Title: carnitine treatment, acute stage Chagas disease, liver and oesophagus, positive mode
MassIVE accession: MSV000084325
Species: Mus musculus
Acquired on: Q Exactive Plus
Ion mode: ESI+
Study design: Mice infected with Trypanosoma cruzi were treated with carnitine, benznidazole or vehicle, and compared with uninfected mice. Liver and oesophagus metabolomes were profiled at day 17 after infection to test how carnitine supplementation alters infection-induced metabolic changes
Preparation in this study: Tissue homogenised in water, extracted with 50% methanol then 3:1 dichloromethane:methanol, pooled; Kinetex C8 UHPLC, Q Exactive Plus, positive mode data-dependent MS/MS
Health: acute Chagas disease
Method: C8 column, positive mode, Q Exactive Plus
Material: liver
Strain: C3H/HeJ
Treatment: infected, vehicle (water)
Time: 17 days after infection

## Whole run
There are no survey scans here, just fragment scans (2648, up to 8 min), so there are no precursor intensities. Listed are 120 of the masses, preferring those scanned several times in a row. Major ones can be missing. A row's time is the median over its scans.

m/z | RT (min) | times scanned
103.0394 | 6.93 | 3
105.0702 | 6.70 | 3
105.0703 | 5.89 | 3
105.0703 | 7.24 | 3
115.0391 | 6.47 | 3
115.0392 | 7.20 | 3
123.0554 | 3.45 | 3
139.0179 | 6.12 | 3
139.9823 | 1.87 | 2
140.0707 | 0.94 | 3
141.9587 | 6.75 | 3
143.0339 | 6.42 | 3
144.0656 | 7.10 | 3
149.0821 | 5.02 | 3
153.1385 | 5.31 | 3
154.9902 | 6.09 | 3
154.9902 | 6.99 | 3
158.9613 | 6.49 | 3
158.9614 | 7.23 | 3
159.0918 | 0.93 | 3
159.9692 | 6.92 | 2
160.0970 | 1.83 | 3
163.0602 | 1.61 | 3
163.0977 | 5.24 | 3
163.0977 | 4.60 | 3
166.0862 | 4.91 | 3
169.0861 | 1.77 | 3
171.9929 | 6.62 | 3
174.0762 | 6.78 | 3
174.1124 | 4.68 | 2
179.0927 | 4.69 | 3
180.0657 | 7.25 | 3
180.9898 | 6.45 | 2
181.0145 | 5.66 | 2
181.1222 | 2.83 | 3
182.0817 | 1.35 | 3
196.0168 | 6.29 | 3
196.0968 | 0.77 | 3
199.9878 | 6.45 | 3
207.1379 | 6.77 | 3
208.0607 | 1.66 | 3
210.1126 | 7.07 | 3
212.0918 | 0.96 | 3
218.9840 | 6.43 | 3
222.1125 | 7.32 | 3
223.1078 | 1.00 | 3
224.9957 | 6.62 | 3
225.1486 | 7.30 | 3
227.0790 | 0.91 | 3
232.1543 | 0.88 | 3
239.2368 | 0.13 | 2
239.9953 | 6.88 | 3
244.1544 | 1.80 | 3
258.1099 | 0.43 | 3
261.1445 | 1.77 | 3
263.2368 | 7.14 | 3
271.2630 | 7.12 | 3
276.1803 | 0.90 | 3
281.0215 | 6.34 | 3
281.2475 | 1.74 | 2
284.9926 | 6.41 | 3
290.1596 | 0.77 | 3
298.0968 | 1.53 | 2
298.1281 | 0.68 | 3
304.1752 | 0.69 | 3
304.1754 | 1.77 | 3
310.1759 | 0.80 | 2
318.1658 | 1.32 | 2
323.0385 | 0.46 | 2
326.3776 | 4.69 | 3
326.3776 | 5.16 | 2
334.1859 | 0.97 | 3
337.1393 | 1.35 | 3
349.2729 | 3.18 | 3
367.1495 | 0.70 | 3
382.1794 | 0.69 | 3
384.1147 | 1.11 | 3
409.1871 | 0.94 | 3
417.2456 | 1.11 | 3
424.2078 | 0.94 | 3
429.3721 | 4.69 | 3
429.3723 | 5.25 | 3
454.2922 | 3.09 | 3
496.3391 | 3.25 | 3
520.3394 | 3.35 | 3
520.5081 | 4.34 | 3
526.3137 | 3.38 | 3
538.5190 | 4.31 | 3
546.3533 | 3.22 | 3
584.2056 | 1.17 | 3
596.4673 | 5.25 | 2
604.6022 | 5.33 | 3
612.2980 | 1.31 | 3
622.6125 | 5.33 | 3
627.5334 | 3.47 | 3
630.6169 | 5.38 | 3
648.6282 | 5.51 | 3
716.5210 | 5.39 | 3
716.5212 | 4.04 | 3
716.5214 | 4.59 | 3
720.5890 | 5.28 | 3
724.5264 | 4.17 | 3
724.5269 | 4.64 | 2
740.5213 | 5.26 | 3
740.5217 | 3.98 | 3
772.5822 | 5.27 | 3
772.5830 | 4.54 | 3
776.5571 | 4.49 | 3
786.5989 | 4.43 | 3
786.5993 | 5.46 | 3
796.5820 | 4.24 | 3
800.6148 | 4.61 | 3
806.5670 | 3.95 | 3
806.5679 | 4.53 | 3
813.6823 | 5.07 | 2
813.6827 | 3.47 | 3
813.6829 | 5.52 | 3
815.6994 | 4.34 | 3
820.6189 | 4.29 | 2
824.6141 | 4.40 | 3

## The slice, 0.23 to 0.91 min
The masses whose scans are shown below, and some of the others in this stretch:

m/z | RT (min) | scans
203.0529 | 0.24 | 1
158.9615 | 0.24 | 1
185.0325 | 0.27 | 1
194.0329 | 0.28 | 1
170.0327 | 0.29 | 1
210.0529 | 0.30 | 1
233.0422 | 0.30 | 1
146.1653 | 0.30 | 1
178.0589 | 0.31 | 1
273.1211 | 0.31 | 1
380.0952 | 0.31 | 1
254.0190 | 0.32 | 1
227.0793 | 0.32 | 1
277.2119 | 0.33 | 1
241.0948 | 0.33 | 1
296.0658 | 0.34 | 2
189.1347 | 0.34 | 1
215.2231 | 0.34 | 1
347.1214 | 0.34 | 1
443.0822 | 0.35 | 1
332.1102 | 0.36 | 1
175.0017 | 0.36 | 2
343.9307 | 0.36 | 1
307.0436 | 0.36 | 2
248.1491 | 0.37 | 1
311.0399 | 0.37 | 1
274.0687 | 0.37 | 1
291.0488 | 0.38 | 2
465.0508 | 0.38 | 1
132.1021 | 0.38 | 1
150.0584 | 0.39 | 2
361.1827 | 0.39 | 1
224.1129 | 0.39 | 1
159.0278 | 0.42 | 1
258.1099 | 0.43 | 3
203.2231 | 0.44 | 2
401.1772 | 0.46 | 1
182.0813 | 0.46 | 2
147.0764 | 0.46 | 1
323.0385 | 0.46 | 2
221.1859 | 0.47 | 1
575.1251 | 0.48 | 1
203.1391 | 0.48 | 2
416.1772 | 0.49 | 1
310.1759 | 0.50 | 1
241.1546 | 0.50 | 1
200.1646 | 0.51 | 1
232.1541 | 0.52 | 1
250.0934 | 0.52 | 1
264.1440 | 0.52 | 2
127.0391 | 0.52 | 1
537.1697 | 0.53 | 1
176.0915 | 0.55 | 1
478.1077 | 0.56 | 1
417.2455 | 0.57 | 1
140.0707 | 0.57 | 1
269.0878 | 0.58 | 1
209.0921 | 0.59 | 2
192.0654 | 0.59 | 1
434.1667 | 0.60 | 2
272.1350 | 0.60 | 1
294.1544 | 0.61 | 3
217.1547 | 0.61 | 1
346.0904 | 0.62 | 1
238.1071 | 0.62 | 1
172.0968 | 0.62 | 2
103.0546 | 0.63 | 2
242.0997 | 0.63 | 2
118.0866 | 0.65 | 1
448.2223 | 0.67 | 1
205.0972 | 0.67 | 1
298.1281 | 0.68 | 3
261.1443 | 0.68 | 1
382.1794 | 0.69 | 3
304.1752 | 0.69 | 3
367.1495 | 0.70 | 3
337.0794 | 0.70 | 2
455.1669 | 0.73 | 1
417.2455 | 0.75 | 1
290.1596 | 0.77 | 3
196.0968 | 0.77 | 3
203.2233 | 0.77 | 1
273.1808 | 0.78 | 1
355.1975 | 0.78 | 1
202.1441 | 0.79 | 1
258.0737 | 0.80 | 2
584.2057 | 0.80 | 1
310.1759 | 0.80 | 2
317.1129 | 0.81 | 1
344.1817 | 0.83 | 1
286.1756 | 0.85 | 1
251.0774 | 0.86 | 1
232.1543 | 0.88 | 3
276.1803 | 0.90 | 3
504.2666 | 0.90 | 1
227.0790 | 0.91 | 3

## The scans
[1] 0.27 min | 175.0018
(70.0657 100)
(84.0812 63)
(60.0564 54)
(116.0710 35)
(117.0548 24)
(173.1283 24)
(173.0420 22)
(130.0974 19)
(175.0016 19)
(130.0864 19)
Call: No confident formula. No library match.

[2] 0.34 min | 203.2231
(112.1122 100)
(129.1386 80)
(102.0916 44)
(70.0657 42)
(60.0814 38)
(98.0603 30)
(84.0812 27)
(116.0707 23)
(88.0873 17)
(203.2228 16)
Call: C10H26N4, seen as [M+H]+; assigned to Spermine, NCCCNCCCCNCCCN.

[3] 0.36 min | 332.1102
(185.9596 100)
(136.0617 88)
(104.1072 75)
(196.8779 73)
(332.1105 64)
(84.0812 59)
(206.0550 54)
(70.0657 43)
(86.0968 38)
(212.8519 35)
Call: Low-mass fragments fit 104.1072 C5H14NO+, 86.0968 C5H12N+, 84.0812 C5H10N+, 70.0657 C4H8N+. Commonly read as 104.1072 (choline), 84.0812 (lysine or pipecolate immonium), 70.0657 (proline immonium), though other structures fit. No confident formula. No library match.

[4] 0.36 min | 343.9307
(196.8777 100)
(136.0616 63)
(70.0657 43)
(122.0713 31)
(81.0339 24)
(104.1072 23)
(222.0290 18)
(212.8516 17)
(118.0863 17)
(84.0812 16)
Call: Low-mass fragments fit 122.0713 C6H8N3+, 118.0863 C5H12NO2+, 104.1072 C5H14NO+, 84.0812 C5H10N+, 81.0339 C5H5O+, 70.0657 C4H8N+. Commonly read as 104.1072 (choline), 84.0812 (lysine or pipecolate immonium), 70.0657 (proline immonium), though other structures fit. No confident formula. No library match.

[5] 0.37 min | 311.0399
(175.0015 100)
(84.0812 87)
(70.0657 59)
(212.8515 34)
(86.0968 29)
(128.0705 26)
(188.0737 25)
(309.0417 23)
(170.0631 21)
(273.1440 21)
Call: Low-mass fragments fit 86.0968 C5H12N+, 84.0812 C5H10N+, 70.0657 C4H8N+. Commonly read as 86.0968 (leucine or isoleucine immonium), 84.0812 (lysine or pipecolate immonium), 70.0657 (proline immonium), though other structures fit. No confident formula. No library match.

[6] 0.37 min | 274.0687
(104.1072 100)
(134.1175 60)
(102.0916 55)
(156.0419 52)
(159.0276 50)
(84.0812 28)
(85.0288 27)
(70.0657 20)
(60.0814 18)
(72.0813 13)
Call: Low-mass fragments fit 134.1175 C6H16NO2+, 104.1072 C5H14NO+, 102.0916 C5H12NO+, 85.0288 C4H5O2+, 84.0812 C5H10N+, 72.0813 C4H10N+, 70.0657 C4H8N+, 60.0814 C3H10N+. Commonly read as 104.1072 (choline), 85.0288 (the acylcarnitine marker), 84.0812 (lysine or pipecolate immonium), though other structures fit. Tentative formulas, best first: C7H17NO8P+, score 0.43. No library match.

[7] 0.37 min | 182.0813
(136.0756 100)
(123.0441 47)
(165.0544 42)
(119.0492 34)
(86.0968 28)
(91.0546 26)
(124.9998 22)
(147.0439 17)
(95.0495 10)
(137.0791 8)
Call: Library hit: Tyrosine; C9H11NO3; [M+H]+; NC(Cc1ccc(O)cc1)C(=O)O.
Annotated peaks:
- 91.0546: C7H7+
- 95.0495: C6H7O+
- 119.0492: C8H7O+
- 123.0441: C7H7O2+
- 136.0756: C8H10NO+
- 147.0439: C9H7O2+
- 165.0544: C9H9O3+

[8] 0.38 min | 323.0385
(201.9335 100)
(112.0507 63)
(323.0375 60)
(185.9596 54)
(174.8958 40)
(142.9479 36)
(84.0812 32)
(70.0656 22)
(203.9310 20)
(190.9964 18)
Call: Precursor loses C5H8O4 to 190.9964. Low-mass fragments fit 112.0507 C4H6N3O+, 84.0812 C5H10N+, 70.0656 C4H8N+. Commonly read as 84.0812 (lysine or pipecolate immonium), 70.0656 (proline immonium), though other structures fit. No confident formula. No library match.

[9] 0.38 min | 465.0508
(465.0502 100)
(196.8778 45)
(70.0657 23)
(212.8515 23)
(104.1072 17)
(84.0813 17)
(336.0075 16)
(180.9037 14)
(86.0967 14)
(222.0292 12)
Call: Low-mass fragments fit 104.1072 C5H14NO+, 86.0967 C5H12N+, 84.0813 C5H10N+, 70.0657 C4H8N+. Commonly read as 104.1072 (choline), 84.0813 (lysine or pipecolate immonium), 70.0657 (proline immonium), though other structures fit. No confident formula. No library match.

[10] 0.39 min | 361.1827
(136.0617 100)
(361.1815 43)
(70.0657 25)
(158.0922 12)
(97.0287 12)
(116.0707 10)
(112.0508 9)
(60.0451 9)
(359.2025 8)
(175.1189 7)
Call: C13H25N6O6+; most likely C13H24N6O6 as [M+H]+. No structure assigned. A better scan would help confirm this. Estimated probability 0.85.
Annotated peaks:
- 60.0451: C2H6NO+
- 70.0657: C4H8N+
- 97.0287: C5H5O2+
- 112.0508: C4H6N3O+
- 116.0707: C5H10NO2+
- 158.0922: C6H12N3O2+
- 175.1189: C6H15N4O2+
- 361.1815: C13H25N6O6+ (precursor)

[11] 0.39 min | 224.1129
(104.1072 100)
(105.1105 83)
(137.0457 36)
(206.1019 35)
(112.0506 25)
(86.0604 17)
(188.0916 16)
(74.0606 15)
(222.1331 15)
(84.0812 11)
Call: Tentative composition C8H18NO6+. Estimated probability 0.78.
Annotated peaks:
- 74.0606: C3H8NO+
- 84.0812: C5H10N+
- 86.0604: C4H8NO+
- 104.1072: C5H14NO+
- 137.0457: C4H9O5+
- 188.0916: C8H14NO4+
- 206.1019: C8H16NO5+

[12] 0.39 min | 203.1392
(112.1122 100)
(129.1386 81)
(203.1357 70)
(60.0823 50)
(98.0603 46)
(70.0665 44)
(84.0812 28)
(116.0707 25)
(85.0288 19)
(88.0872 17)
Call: Precursor loses C2H2O3 to 129.1386. Low-mass fragments fit 129.1386 C7H17N2+, 116.0707 C5H10NO2+, 112.1122 C7H14N+, 98.0603 C5H8NO+, 85.0288 C4H5O2+, 84.0812 C5H10N+. Commonly read as 85.0288 (the acylcarnitine marker), 84.0812 (lysine or pipecolate immonium), though other structures fit. No confident formula. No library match.

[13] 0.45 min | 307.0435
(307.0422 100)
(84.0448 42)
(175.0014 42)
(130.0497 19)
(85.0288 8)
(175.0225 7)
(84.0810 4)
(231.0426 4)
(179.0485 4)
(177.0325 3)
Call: Precursor loses C5H8O4 to 175.0014. Tentative formulas, best first: C8H12N4O7P+, score 0.57. If right, neutral C8H11N4O7P, [M+H]+. Assuming C8H12N4O7P+: assigned ions: 130.0497 C5H8NO3+, 85.0288 C4H5O2+, 84.0810 C5H10N+, 84.0448 C4H6NO+. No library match.

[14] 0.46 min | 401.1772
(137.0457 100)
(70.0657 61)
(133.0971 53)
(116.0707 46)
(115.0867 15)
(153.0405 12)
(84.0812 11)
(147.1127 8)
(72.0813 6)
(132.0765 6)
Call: Low-mass fragments fit 147.1127 C6H15N2O2+, 133.0971 C5H13N2O2+, 116.0707 C5H10NO2+, 115.0867 C5H11N2O+, 84.0812 C5H10N+, 72.0813 C4H10N+, 70.0657 C4H8N+. Commonly read as 70.0657 (proline immonium), though other structures fit. Tentative formulas, best first: C15H25N6O7+, score 0.10; C15H33N2O6S2+, score 0.09. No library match.

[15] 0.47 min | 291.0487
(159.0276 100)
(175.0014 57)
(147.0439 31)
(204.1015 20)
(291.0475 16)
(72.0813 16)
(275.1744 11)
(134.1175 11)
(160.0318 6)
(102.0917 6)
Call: Low-mass fragments fit 72.0813 C4H10N+. Tentative formulas, best first: C8H12N4O6P+, score 0.27. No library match.

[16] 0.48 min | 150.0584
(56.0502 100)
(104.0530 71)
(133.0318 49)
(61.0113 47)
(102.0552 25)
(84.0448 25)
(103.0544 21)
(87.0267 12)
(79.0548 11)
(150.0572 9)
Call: Putatively Methionine (C5H11NO2S, [M+H]+): NC(CCSC)C(=O)O.
Annotated peaks:
- 56.0502: C3H6N+
- 61.0113: C2H5S+
- 84.0448: C4H6NO+
- 87.0267: C4H7S+
- 102.0552: C4H8NO2+
- 104.0530: C4H10NS+
- 133.0318: C5H9O2S+
- 150.0572: C5H12NO2S+ (precursor)

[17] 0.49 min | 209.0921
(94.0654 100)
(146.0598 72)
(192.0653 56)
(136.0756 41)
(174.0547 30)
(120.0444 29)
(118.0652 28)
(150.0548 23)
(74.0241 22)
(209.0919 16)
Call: Putatively Kynurenine (C10H12N2O3, [M+H]+): Nc1ccccc1C(=O)CC(N)C(=O)O.
Annotated peaks:
- 74.0241: C2H4NO2+
- 94.0654: C6H8N+ from *c1ccccc1N
- 118.0652: C8H8N+
- 120.0444: C7H6NO+ from *C(=O)c1ccccc1N
- 136.0756: C8H10NO+ from *CC(=O)c1ccccc1N
- 146.0598: C9H8NO+
- 150.0548: C8H8NO2+
- 174.0547: C10H8NO2+
- 192.0653: C10H10NO3+
- 209.0919: C10H13N2O3+ (precursor)

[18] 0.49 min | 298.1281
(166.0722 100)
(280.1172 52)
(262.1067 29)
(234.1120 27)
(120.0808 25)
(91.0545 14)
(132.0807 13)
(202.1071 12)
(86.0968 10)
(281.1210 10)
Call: C14H20NO6+; most likely C14H19NO6 as [M+H]+. No structure assigned. Estimated probability 0.94. Class: Carboxylic acids and derivatives.
Possible structures for C14H19NO6 [M+H]+ (probability):
- 0.17 O=C(O)C(Cc1ccccc1)NCC(=O)C(O)C(O)CO
- 0.14 O=C(O)C(Cc1ccccc1)NCC1(O)OCC(O)C1O
- 0.69 not listed
Annotated peaks:
- 86.0968: C5H12N+
- 91.0545: C7H7+
- 120.0808: C8H10N+
- 132.0807: C9H10N+
- 166.0722: C5H12NO5+
- 202.1071: C9H16NO4+
- 234.1120: C13H16NO3+

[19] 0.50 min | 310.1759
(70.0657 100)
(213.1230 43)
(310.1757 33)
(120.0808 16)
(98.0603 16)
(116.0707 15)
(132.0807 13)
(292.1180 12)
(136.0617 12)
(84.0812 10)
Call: Tentatively Pro-Pro-Pro, O=C(O)C1CCCN1C(=O)C1CCCN1C(=O)C1CCCN1 or a related isomer (C15H23N3O4, [M+H]+). Estimated probability 0.68.
Annotated peaks:
- 70.0657: C4H8N+
- 84.0812: C5H10N+
- 98.0603: C5H8NO+
- 116.0707: C5H10NO2+
- 120.0808: C8H10N+
- 132.0807: C9H10N+
- 136.0617: C4H10NO4+
- 213.1230: C10H17N2O3+
- 310.1757: C15H24N3O4+ (precursor)

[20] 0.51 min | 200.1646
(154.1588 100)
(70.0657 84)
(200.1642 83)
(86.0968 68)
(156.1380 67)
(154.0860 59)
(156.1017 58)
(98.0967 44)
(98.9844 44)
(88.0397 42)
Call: C11H22NO2+; most likely C11H21NO2 as [M+H]+. No structure assigned. Estimated probability 0.73.
Annotated peaks:
- 70.0657: C4H8N+
- 86.0968: C5H12N+
- 88.0397: C3H6NO2+
- 98.0967: C6H12N+
- 154.1588: C10H20N+
- 156.1017: C8H14NO2+
- 156.1380: C9H18NO+
- 200.1642: C11H22NO2+ (precursor)

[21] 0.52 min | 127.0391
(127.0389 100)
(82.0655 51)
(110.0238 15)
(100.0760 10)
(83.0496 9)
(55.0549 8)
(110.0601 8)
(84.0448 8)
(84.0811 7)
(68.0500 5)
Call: Precursor loses CO2 to 83.0496. Low-mass fragments fit 83.0496 C5H7O+, 55.0549 C4H7+. No confident formula. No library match.

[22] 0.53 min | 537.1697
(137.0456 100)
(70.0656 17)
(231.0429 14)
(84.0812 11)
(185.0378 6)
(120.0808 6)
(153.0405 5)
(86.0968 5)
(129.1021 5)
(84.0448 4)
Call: Ion formula C20H25N8O10+; adduct and structure open. Estimated probability 0.94. Class: Purine nucleosides.
Annotated peaks:
- 70.0656: C4H8N+
- 84.0448: C4H6NO+
- 84.0812: C5H10N+
- 86.0968: C5H12N+
- 120.0808: C8H10N+
- 129.1021: C6H13N2O+

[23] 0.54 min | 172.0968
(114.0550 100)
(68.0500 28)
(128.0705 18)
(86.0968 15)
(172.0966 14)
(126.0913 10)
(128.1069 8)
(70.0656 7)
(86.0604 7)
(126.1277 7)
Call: C8H14NO3+; most likely C8H13NO3 as [M+H]+. No structure assigned. Estimated probability 0.85.
Possible structures for C8H13NO3 [M+H]+ (probability):
- 0.12 CC(=O)CC1CCC(C(=O)O)N1 (in silico)
- 0.88 not listed
Annotated peaks:
- 68.0500: C4H6N+
- 70.0656: C4H8N+
- 86.0604: C4H8NO+
- 86.0968: C5H12N+
- 114.0550: C5H8NO2+
- 126.0913: C7H12NO+
- 128.0705: C6H10NO2+
- 128.1069: C7H14NO+
- 172.0966: C8H14NO3+ (precursor)

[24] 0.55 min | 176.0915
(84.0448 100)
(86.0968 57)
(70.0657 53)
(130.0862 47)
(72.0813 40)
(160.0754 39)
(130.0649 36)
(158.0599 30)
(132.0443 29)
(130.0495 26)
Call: C7H14NO4+; most likely C7H13NO4 as [M+H]+. No structure assigned. Estimated probability 0.92. Class: Carboxylic acids and derivatives.
Possible structures for C7H13NO4 [M+H]+ (probability):
- 0.12 Poly(gamma-ethyl L-glutamate), CCOC(=O)CCC(N)C(=O)O
- 0.88 not listed
Annotated peaks:
- 70.0657: C4H8N+
- 72.0813: C4H10N+
- 84.0448: C4H6NO+
- 86.0968: C5H12N+
- 130.0495: C5H8NO3+
- 130.0862: C6H12NO2+

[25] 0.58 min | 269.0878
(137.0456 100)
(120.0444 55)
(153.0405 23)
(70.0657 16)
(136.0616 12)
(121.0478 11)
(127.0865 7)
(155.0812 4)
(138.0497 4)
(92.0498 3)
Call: Tentatively Inosine, O=c1nc[nH]c2c1ncn2C1OC(CO)C(O)C1O or a related isomer (C10H12N4O5, [M+H]+). Estimated probability 0.52.
Possible structures for C10H12N4O5 [M+H]+ (probability):
- 0.44 Inosine, O=c1nc[nH]c2c1ncn2C1OC(CO)C(O)C1O
- 0.13 Allopurinol riboside, OCC1OC(n2ncc3c(O)ncnc32)C(O)C1O
- 0.43 not listed
Annotated peaks:
- 70.0657: C4H8N+
- 120.0444: C7H6NO+
- 127.0865: C6H11N2O+
- 136.0616: C4H10NO4+
- 137.0456: C5H5N4O+
- 153.0405: C5H5N4O2+
- 155.0812: C7H11N2O2+

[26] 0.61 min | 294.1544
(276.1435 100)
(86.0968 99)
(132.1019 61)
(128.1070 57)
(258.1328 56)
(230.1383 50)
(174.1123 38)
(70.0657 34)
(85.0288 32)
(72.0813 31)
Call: Tentatively CC(C)CC(NC(C=O)C(O)C(O)C(O)CO)C(=O)O or a related isomer (C12H23NO7, [M+H]+). Estimated probability 0.64. Class: Carboxylic acids and derivatives.
Annotated peaks:
- 70.0657: C4H8N+
- 72.0813: C4H10N+
- 85.0288: C4H5O2+
- 86.0968: C5H12N+
- 128.1070: C7H14NO+
- 132.1019: C6H14NO2+
- 174.1123: C8H16NO3+
- 230.1383: C11H20NO4+
- 276.1435: C12H22NO6+

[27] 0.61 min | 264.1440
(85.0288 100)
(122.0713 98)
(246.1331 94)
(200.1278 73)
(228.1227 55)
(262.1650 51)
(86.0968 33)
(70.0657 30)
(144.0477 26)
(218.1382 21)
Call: [M+H]+ of CAR 4:0;O2, C11H21NO6 (rule-based lipid annotation). Only the carbons, unsaturation and extra oxygens of the chain are known.
Annotated peaks:
- 70.0657: C4H8N+
- 85.0288: C4H5O2+
- 86.0968: C5H12N+
- 200.1278: C10H18NO3+
- 218.1382: C10H20NO4+
- 228.1227: C11H18NO4+
- 246.1331: C11H20NO5+

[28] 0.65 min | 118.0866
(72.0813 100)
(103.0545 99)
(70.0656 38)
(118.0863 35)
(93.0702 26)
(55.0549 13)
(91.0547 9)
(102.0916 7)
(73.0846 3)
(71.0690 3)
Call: Ion formula C5H12NO2+; adduct and structure open. Estimated probability 1.00. Class: Carboxylic acids and derivatives.
Annotated peaks:
- 55.0549: C4H7+
- 70.0656: C4H8N+
- 72.0813: C4H10N+
- 118.0863: C5H12NO2+ (precursor)

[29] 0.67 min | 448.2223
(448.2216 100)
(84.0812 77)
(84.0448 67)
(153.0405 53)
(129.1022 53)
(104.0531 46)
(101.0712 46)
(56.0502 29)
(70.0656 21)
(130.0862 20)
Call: C18H34N5O6S+; most likely C18H33N5O6S as [M+H]+. No structure assigned. Estimated probability 0.90.
Possible structures for C18H33N5O6S [M+H]+ (probability):
- 0.19 CSCCC(NC(C)=O)C(=O)NC(CCC(N)=O)C(=O)NC(CCCCN)C(=O)O (in silico)
- 0.81 not listed
Annotated peaks:
- 56.0502: C3H6N+
- 70.0656: C4H8N+
- 84.0448: C4H6NO+
- 84.0812: C5H10N+
- 101.0712: C4H9N2O+
- 104.0531: C4H10NS+
- 129.1022: C6H13N2O+
- 130.0862: C6H12NO2+
- 448.2216: C18H34N5O6S+ (precursor)

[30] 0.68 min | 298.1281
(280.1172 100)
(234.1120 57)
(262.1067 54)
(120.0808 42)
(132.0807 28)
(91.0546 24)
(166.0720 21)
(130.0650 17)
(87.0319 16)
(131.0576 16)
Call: C14H20NO6+; most likely C14H19NO6 as [M+H]+. No structure assigned. Estimated probability 0.96. Class: Carboxylic acids and derivatives.
Possible structures for C14H19NO6 [M+H]+ (probability):
- 0.24 O=C(O)C(Cc1ccccc1)NCC1(O)OCC(O)C1O
- 0.19 O=C(O)C(Cc1ccccc1)NCC(=O)C(O)C(O)CO
- 0.57 not listed
Annotated peaks:
- 91.0546: C7H7+
- 120.0808: C8H10N+
- 130.0650: C9H8N+
- 132.0807: C9H10N+
- 166.0720: C5H12NO5+
- 234.1120: C13H16NO3+

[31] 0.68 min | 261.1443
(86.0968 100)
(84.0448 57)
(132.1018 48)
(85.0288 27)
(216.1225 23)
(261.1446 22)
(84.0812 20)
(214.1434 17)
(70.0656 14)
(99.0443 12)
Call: Tentatively gamma-Glutamylleucine, CC(C)CC(NC(=O)CCC(N)C(=O)O)C(=O)O or a related isomer (C11H20N2O5, [M+H]+). Estimated probability 0.60. Class: Carboxylic acids and derivatives.
Possible structures for C11H20N2O5 [M+H]+ (probability):
- 0.40 gamma-Glutamylleucine, CC(C)CC(NC(=O)CCC(N)C(=O)O)C(=O)O
- 0.24 gamma-Glu-Ile, CCC(C)C(NC(=O)CCC(N)C(=O)O)C(=O)O
- 0.06 2-[[(4S)-4-amino-4-carboxybutanoyl]amino]hexanoic acid, CCCCC(NC(=O)CCC(N)C(=O)O)C(=O)O
- 0.04 Glu-Leu, CC(C)CC(NC(=O)C(N)CCC(=O)O)C(=O)O
- 0.26 not listed
Annotated peaks:
- 70.0656: C4H8N+
- 84.0448: C4H6NO+
- 84.0812: C5H10N+
- 85.0288: C4H5O2+
- 86.0968: C5H12N+
- 99.0443: C5H7O2+
- 132.1018: C6H14NO2+
- 261.1446: C11H21N2O5+ (precursor)

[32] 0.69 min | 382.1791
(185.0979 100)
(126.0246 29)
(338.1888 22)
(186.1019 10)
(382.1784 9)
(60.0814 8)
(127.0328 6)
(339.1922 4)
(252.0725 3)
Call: Reads as metal adduct ion. Estimated probability 0.53.

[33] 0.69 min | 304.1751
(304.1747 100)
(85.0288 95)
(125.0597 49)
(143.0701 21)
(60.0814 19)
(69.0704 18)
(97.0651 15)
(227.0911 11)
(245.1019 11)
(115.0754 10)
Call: acylcarnitine; CAR 7:1;O2; C14H25NO6; [M+H]+.
Annotated peaks:
- 60.0814: C3H10N+
- 69.0704: C5H9+
- 85.0288: C4H5O2+
- 97.0651: C6H9O+
- 115.0754: C6H11O2+
- 125.0597: C7H9O2+
- 143.0701: C7H11O3+
- 227.0911: C11H15O5+
- 245.1019: C11H17O6+
- 304.1747: C14H26NO6+ (precursor)

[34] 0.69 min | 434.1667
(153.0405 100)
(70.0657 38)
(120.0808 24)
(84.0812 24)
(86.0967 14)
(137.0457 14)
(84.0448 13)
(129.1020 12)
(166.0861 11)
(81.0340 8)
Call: Low-mass fragments fit 120.0808 C8H10N+, 86.0967 C5H12N+, 84.0812 C5H10N+, 84.0448 C4H6NO+, 81.0340 C5H5O+, 70.0657 C4H8N+. Commonly read as 120.0808 (phenylalanine immonium), 84.0812 (lysine or pipecolate immonium), 70.0657 (proline immonium), though other structures fit. No confident formula. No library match.

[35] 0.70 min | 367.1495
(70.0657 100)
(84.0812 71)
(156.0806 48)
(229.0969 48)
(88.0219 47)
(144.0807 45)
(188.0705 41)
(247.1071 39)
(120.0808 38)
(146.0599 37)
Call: C17H23N2O7+; most likely C17H22N2O7 as [M+H]+. No structure assigned. Estimated probability 0.72.
Annotated peaks:
- 70.0657: C4H8N+
- 84.0812: C5H10N+
- 120.0808: C8H10N+
- 144.0807: C10H10N+
- 146.0599: C9H8NO+
- 156.0806: C11H10N+
- 188.0705: C11H10NO2+
- 229.0969: C13H13N2O2+
- 247.1071: C13H15N2O3+

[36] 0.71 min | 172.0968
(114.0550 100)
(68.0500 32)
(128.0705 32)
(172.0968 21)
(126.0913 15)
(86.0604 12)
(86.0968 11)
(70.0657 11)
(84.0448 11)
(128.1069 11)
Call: C8H14NO3+; most likely C8H13NO3 as [M+H]+. No structure assigned. Estimated probability 0.84.
Possible structures for C8H13NO3 [M+H]+ (probability):
- 0.12 CC(=O)CC1CCC(C(=O)O)N1 (in silico)
- 0.88 not listed
Annotated peaks:
- 68.0500: C4H6N+
- 70.0657: C4H8N+
- 84.0448: C4H6NO+
- 86.0604: C4H8NO+
- 86.0968: C5H12N+
- 114.0550: C5H8NO2+
- 126.0913: C7H12NO+
- 128.0705: C6H10NO2+
- 128.1069: C7H14NO+
- 172.0968: C8H14NO3+ (precursor)

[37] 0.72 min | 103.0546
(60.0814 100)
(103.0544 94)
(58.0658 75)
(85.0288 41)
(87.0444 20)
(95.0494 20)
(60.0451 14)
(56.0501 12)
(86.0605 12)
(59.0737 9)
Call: Tentative composition C8H7+. The call may need more than this one scan. Much of the strong signal is not assigned to this ion.

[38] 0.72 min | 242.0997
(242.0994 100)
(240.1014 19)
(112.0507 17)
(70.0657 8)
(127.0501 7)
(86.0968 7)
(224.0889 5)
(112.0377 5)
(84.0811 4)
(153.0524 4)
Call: Tentative composition C9H17NNaO5+. Estimated probability 0.71.
Possible structures for C9H17NO5 [M+Na]+ (probability):
- 0.17 pantothenic acid, CC(C)(CO)C(O)C(=O)NCCC(=O)O
- 0.83 not listed
Annotated peaks:
- 70.0657: C4H8N+
- 84.0811: C5H10N+
- 86.0968: C5H12N+
- 112.0377: C3H7NNaO2+
- 153.0524: C6H10NaO3+
- 224.0889: C9H15NNaO4+
- 242.0994: C9H17NNaO5+ (precursor)

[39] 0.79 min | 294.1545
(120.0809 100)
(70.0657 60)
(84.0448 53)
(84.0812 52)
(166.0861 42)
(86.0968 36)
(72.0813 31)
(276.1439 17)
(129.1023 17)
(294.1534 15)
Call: Ion formula C12H24NO7+; adduct and structure open. Estimated probability 0.98.
Annotated peaks:
- 70.0657: C4H8N+
- 72.0813: C4H10N+
- 84.0448: C4H6NO+
- 84.0812: C5H10N+
- 86.0968: C5H12N+
- 120.0809: C8H10N+
- 166.0861: C9H12NO2+
- 276.1439: C12H22NO6+
- 294.1534: C12H24NO7+ (precursor)

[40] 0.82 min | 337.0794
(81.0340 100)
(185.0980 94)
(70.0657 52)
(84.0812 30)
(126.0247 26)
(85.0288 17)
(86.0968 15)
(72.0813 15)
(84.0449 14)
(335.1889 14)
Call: Low-mass fragments fit 86.0968 C5H12N+, 85.0288 C4H5O2+, 84.0812 C5H10N+, 84.0449 C4H6NO+, 81.0340 C5H5O+, 72.0813 C4H10N+, 70.0657 C4H8N+. Commonly read as 86.0968 (leucine or isoleucine immonium), 84.0812 (lysine or pipecolate immonium), 70.0657 (proline immonium), though other structures fit. No confident formula. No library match.

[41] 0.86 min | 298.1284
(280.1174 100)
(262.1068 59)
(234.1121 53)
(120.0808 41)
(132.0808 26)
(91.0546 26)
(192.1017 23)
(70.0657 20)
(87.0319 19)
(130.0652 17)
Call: C14H20NO6+; most likely C14H19NO6 as [M+H]+. No structure assigned. Estimated probability 0.88. Class: Carboxylic acids and derivatives.
Possible structures for C14H19NO6 [M+H]+ (probability):
- 0.22 O=C(O)C(Cc1ccccc1)NCC(=O)C(O)C(O)CO
- 0.18 O=C(O)C(Cc1ccccc1)NCC1(O)OCC(O)C1O
- 0.03 O=CC(NC(Cc1ccccc1)C(=O)O)C(O)C(O)CO (in silico)
- 0.57 not listed
Annotated peaks:
- 70.0657: C4H8N+
- 91.0546: C7H7+
- 120.0808: C8H10N+
- 130.0652: C9H8N+
- 132.0808: C9H10N+
- 192.1017: C11H14NO2+
- 234.1121: C13H16NO3+
- 262.1068: C14H16NO4+
- 280.1174: C14H18NO5+

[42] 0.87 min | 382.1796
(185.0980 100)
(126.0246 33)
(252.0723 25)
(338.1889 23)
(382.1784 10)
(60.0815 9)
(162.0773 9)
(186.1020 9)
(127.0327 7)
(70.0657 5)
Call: Reads as metal adduct ion. Estimated probability 0.53.

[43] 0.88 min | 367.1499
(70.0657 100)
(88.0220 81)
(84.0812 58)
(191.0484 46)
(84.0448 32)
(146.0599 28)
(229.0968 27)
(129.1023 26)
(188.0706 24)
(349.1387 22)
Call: Tentative composition C17H23N2O7+. A better scan would help confirm this. Estimated probability 0.79.
Annotated peaks:
- 70.0657: C4H8N+
- 84.0448: C4H6NO+
- 84.0812: C5H10N+
- 129.1023: C6H13N2O+
- 146.0599: C9H8NO+
- 188.0706: C11H10NO2+
- 229.0968: C13H13N2O2+
- 349.1387: C17H21N2O6+

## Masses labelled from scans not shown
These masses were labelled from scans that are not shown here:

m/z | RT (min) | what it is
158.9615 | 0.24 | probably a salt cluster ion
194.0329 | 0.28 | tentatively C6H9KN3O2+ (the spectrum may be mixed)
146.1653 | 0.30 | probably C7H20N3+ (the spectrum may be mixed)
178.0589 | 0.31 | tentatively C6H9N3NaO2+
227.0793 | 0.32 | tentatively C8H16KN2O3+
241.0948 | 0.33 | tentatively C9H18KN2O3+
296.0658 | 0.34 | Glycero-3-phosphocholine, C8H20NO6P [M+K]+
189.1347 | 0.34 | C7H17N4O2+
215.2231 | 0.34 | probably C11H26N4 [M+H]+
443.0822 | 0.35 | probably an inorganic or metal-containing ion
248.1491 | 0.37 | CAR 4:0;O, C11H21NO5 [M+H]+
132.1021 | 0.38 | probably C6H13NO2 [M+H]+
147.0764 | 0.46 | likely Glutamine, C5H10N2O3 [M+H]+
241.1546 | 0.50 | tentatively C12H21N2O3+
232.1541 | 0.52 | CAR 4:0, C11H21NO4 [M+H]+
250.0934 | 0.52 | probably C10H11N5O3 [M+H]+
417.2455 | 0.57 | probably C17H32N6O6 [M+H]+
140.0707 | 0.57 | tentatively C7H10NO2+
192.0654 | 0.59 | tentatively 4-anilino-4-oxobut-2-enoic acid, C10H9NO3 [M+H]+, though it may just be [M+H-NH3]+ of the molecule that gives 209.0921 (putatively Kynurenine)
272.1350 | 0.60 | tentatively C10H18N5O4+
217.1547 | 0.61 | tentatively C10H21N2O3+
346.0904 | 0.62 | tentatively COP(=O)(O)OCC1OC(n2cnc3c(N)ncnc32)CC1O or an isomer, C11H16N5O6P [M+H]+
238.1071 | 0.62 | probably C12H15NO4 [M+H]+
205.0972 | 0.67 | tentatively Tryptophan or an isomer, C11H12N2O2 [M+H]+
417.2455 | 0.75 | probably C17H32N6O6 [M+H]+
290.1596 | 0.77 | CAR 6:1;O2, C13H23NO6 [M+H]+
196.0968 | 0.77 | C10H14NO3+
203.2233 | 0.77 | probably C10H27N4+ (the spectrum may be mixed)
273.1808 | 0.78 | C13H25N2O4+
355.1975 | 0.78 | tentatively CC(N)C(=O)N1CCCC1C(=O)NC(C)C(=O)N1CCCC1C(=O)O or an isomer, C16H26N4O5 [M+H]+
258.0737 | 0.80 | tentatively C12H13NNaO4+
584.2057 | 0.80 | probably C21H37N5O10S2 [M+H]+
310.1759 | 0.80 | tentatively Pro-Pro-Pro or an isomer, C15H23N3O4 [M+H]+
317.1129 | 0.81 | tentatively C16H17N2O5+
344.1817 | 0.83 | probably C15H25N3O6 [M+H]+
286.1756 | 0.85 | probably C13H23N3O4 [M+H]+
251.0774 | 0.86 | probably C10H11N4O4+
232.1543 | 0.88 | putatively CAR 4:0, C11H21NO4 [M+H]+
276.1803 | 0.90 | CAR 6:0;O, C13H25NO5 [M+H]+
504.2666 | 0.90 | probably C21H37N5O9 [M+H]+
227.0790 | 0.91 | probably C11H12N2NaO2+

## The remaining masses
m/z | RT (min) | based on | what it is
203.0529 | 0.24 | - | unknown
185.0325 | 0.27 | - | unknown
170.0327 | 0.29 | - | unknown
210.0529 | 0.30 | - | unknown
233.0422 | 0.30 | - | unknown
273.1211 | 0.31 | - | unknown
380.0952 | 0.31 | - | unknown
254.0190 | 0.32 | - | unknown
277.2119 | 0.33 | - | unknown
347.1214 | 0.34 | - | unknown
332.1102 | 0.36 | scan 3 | unknown
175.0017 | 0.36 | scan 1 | unknown
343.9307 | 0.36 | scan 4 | unknown
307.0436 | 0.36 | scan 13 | unknown
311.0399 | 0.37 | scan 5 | unknown
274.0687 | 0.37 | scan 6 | unknown
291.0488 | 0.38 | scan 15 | unknown
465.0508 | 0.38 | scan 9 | unknown
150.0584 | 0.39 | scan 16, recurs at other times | putatively Methionine, C5H11NO2S [M+H]+ (perhaps background, or a peak's tail)
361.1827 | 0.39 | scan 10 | probably C13H24N6O6 [M+H]+
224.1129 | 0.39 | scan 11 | tentatively C8H18NO6+
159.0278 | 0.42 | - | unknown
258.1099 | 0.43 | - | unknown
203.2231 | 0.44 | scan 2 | likely Spermine, C10H26N4 [M+H]+
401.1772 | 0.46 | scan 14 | unknown
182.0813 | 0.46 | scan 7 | putatively Tyrosine, C9H11NO3 [M+H]+
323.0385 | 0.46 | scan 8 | unknown
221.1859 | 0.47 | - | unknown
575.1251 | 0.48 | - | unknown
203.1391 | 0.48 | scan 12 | unknown
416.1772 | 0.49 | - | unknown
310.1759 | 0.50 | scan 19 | tentatively Pro-Pro-Pro or an isomer, C15H23N3O4 [M+H]+
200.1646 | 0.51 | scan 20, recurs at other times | probably C11H21NO2 [M+H]+ (perhaps background, or a peak's tail)
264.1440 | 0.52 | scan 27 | CAR 4:0;O2, C11H21NO6 [M+H]+
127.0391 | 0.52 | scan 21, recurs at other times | unknown (perhaps background, or a peak's tail)
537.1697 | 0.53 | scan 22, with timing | probably [2M+H]+ of the molecule that gives 269.0878 (tentatively Inosine or an isomer)
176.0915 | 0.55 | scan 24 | probably C7H13NO4 [M+H]+
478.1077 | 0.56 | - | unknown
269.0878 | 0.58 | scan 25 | tentatively Inosine or an isomer, C10H12N4O5 [M+H]+
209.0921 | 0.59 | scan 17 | putatively Kynurenine, C10H12N2O3 [M+H]+
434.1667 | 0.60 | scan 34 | unknown
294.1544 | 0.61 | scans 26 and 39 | tentatively CC(C)CC(NC(C=O)C(O)C(O)C(O)CO)C(=O)O or an isomer, C12H23NO7 [M+H]+
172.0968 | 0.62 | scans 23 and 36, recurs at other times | probably C8H13NO3 [M+H]+ (perhaps background, or a peak's tail)
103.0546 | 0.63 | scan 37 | tentatively C8H7+ (the spectrum may be mixed)
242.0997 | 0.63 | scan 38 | tentatively C9H17NNaO5+
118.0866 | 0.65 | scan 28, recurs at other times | C5H12NO2+ (perhaps background, or a peak's tail)
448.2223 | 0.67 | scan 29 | probably C18H33N5O6S [M+H]+
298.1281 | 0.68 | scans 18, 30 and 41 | probably C14H19NO6 [M+H]+
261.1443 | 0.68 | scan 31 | tentatively gamma-Glutamylleucine or an isomer, C11H20N2O5 [M+H]+
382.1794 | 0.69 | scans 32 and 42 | probably a metal adduct ion
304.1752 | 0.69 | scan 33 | CAR 7:1;O2, C14H25NO6 [M+H]+
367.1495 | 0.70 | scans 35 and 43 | probably C17H22N2O7 [M+H]+
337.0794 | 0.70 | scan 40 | unknown
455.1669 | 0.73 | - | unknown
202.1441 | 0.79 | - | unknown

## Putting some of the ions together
- At 0.58 min, 2 masses probably come from one molecule, tentatively Inosine or an isomer (C10H12N4O5): 269.0878 [M+H]+ and 537.1697 [2M+H]+.